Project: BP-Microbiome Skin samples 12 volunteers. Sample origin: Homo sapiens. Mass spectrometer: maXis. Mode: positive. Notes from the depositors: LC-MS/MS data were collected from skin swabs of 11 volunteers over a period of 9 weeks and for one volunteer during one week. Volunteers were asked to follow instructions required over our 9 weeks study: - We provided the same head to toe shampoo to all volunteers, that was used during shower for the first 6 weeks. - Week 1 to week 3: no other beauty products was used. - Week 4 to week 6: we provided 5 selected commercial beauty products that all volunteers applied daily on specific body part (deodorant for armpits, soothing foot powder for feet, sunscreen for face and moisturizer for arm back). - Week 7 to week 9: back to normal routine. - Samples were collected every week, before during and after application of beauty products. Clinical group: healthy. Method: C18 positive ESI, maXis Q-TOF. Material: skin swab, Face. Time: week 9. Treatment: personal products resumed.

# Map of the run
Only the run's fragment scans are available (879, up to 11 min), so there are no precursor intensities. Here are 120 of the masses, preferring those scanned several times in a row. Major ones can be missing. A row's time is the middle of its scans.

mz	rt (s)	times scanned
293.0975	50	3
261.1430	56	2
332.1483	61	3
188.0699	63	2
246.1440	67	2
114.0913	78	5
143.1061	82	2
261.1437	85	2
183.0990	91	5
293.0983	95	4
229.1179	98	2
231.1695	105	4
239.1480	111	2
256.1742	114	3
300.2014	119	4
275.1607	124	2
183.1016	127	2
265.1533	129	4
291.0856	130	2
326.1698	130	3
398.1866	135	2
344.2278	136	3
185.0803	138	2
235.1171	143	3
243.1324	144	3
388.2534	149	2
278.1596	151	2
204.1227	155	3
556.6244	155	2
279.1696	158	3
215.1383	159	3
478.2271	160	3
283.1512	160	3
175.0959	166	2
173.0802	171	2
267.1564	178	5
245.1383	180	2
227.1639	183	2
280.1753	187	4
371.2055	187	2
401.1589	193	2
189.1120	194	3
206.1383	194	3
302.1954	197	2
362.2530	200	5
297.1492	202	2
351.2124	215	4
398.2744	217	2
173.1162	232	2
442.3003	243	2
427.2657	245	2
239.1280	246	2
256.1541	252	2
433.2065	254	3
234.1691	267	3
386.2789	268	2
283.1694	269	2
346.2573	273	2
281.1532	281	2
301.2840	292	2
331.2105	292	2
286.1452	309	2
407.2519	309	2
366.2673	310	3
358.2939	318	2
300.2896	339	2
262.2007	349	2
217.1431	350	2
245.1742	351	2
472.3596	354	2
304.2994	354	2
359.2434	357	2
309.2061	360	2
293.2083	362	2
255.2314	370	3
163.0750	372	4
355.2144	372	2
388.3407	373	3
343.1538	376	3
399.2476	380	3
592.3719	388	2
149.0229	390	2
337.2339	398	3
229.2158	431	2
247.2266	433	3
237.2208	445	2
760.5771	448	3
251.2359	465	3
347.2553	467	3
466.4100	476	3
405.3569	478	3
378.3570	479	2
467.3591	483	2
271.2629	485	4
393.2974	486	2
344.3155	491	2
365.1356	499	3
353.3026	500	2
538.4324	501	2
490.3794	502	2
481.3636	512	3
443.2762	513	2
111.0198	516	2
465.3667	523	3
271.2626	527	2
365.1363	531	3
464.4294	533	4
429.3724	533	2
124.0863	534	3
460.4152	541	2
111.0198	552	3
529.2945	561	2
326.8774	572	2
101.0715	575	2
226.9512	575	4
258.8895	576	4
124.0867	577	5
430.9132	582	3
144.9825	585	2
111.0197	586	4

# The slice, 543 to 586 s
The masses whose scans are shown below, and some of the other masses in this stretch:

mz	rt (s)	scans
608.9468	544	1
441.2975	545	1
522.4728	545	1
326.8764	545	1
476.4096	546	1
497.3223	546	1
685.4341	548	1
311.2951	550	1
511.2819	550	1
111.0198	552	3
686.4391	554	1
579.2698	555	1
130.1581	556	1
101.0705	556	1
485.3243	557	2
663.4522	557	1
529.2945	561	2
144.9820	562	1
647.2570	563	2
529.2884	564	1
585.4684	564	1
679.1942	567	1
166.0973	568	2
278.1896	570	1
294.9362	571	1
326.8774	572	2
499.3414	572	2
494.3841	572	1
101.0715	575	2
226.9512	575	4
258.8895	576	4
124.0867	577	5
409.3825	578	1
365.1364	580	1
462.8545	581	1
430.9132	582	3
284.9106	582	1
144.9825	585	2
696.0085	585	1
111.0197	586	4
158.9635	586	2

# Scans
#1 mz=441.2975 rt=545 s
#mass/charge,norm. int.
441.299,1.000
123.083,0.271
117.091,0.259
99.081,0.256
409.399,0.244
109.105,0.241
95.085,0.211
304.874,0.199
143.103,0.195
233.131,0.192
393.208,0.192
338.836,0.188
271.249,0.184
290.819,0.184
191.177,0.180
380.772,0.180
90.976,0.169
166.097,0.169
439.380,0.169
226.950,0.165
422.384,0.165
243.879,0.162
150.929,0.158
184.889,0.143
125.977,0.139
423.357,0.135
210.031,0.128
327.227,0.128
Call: Best ion formula, uncertain: C26H42NaO4+. This ion alone may not settle the call. Much of the strong signal is not assigned to this ion.

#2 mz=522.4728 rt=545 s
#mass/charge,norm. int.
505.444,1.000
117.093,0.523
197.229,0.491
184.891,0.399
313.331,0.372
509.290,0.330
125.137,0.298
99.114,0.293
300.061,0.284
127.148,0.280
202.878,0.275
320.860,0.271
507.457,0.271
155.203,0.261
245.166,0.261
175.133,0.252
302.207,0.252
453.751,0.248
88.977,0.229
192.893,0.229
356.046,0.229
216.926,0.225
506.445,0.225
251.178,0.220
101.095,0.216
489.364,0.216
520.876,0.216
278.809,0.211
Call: Neutral losses: NH3 to 505.444. Low-mass fragments fit 127.148 C9H19+.

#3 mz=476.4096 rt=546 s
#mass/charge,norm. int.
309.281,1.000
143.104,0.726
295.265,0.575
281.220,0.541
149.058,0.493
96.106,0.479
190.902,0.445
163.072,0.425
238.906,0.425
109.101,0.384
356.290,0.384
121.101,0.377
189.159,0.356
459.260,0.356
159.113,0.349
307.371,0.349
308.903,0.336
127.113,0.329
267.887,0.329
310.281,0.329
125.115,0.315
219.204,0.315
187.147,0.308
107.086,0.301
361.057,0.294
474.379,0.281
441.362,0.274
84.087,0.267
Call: Fragments: 295.265 C19H35O2+, 127.113 C8H15O+, 121.101 C9H13+, 109.101 C8H13+. Best ion formula, uncertain: C30H54NO3+. Much of the strong signal is not assigned to this ion.

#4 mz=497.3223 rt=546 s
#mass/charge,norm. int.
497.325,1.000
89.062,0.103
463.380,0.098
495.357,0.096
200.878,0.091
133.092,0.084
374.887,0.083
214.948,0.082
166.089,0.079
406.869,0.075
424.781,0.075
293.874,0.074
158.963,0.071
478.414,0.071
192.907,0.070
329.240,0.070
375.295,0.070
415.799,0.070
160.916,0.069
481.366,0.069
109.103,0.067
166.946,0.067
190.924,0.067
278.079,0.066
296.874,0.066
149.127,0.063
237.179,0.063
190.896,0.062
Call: Best ion formula, uncertain: C29H46NaO5+. This ion alone may not settle the call.

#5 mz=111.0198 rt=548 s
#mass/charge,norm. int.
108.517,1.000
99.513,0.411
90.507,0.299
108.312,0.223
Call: Best ion formula, uncertain: C2H8O3P+. A better scan would help confirm this. Much of the strong signal is not assigned to this ion.

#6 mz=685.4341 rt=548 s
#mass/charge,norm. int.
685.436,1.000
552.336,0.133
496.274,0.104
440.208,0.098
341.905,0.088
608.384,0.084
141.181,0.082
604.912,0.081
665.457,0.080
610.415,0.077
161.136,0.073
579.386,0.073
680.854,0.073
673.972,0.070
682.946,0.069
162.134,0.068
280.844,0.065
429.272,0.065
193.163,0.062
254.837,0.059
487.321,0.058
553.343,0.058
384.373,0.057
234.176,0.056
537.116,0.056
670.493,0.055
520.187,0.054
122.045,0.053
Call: The ion is C42H63NaO4P+. This ion alone may not settle the call.

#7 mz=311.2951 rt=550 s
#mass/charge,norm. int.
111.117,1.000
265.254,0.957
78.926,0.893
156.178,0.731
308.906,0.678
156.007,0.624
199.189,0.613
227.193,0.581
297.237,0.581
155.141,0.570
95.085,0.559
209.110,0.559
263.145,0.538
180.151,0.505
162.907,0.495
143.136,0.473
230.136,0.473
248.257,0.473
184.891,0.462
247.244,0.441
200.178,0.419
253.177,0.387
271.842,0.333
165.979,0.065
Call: Neutral losses: C2H6O to 265.254. Low-mass fragments fit 111.117 C8H15+.

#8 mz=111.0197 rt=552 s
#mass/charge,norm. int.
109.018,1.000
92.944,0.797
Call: Best ion formula, uncertain: C2H8O3P+. A better scan would help confirm this.

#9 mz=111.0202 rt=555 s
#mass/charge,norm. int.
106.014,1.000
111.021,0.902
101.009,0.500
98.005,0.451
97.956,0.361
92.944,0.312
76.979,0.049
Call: Best ion formula, uncertain: C2H8O3P+. A better scan would help confirm this. Much of the strong signal is not assigned to this ion.

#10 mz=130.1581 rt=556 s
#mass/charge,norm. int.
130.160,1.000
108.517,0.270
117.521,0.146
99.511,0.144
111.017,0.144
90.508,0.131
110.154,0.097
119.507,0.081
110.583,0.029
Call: Best ion formula, uncertain: C8H20N+. A better scan would help confirm this.

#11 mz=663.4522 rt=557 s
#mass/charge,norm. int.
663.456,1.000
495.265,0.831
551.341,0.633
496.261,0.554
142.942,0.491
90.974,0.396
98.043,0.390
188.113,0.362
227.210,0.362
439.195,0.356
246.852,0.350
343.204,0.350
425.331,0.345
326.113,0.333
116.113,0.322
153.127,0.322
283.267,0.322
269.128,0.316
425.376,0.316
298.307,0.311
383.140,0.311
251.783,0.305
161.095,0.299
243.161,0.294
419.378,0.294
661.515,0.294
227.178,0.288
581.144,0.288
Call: The ion is C42H64O4P+. A better scan would help confirm this. Much of the strong signal is not assigned to this ion.

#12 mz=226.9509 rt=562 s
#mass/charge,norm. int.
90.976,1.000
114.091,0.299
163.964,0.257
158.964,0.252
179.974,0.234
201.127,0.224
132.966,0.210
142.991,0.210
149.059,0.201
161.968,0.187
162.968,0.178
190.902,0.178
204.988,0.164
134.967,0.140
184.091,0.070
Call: Reads as salt cluster ion. A better scan would help confirm this. Confidence 0.95.

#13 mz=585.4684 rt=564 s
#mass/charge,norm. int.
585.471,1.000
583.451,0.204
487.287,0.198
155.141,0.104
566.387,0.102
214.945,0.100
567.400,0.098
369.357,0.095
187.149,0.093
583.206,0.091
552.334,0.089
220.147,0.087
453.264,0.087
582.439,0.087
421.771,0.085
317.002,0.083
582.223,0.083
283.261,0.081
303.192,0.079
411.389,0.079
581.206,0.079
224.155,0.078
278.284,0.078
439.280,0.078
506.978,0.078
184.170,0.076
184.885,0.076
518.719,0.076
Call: The ion is C32H66NaO7+. This ion alone may not settle the call.

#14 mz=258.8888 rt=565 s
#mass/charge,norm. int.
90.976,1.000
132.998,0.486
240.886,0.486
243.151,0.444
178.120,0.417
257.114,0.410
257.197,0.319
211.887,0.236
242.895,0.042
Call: Reads as inorganic or metal-containing ion. A better scan would help confirm this. Confidence 0.65.

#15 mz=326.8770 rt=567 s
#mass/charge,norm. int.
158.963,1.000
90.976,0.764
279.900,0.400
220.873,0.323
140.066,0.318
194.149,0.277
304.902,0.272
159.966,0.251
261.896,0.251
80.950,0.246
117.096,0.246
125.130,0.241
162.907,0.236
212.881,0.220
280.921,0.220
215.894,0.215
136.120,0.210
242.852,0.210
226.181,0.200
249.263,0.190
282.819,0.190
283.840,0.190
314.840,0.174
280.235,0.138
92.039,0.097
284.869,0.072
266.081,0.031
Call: Reads as inorganic or metal-containing ion. A better scan would help confirm this. Confidence 0.77.

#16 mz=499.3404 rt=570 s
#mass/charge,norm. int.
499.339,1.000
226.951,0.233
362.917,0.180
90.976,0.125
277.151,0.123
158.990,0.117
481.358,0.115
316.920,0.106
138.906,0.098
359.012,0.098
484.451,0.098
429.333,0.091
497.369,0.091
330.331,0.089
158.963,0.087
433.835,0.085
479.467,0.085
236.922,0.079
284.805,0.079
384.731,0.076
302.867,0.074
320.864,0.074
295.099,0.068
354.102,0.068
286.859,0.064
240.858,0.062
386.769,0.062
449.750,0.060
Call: Best ion formula, uncertain: C29H48NaO5+. This ion alone may not settle the call.

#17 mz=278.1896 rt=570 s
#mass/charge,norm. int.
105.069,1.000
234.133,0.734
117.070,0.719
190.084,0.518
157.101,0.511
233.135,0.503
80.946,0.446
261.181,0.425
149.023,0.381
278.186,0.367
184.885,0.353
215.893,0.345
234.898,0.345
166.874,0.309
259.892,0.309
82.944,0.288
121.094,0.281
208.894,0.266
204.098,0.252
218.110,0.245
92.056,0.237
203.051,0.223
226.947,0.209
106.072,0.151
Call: Peaks explained: 117.070 C9H9+, 105.069 C8H9+. Best ion formula, uncertain: C20H24N+. Much of the strong signal is not assigned to this ion.

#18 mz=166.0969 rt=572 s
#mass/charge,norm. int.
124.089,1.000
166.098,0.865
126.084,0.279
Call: The ion is C8H12N3O+. A better scan would help confirm this.

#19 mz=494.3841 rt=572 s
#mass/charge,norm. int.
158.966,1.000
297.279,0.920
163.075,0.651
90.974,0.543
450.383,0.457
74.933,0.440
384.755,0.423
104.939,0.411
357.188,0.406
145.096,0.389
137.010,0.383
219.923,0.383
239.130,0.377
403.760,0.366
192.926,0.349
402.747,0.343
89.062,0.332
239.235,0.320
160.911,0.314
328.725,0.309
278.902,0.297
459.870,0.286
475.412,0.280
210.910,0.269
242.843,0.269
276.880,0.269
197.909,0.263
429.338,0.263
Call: Best ion formula, uncertain: C29H52NO5+. A better scan would help confirm this. Much of the strong signal is not assigned to this ion.

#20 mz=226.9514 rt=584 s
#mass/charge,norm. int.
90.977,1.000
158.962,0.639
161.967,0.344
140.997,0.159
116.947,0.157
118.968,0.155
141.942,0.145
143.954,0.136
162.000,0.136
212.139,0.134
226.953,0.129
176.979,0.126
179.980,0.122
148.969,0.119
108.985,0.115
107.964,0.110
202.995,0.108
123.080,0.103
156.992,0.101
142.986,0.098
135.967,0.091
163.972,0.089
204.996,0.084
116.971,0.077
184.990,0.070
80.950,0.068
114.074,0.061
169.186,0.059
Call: Reads as salt cluster ion. A better scan would help confirm this. Confidence 0.78.

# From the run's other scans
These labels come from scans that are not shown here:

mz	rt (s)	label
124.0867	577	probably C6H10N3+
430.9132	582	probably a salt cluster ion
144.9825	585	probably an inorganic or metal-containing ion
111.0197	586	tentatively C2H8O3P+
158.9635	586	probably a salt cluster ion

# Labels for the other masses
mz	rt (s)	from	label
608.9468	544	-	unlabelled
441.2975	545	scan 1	tentatively C26H42NaO4+ (the spectrum may be mixed)
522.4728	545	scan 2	unlabelled
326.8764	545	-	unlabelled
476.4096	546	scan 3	tentatively C30H54NO3+ (the spectrum may be mixed)
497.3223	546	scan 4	tentatively C29H46NaO5+
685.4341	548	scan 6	probably C42H63NaO4P+
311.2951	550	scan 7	unlabelled
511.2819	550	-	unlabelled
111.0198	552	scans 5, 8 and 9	tentatively C2H8O3P+ (the spectrum may be mixed)
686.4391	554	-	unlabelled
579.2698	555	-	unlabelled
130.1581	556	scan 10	tentatively C8H20N+
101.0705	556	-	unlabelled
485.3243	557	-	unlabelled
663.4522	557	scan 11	probably C42H64O4P+ (the spectrum may be mixed)
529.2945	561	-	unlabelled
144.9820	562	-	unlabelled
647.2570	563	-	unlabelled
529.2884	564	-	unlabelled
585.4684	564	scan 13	probably C32H66NaO7+
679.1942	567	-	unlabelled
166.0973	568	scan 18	probably C8H12N3O+
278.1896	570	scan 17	tentatively C20H24N+ (the spectrum may be mixed)
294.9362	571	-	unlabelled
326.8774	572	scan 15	probably an inorganic or metal-containing ion
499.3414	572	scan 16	tentatively C29H48NaO5+
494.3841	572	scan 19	tentatively C29H52NO5+ (the spectrum may be mixed)
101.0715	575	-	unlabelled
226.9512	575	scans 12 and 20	probably a salt cluster ion
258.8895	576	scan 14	probably an inorganic or metal-containing ion
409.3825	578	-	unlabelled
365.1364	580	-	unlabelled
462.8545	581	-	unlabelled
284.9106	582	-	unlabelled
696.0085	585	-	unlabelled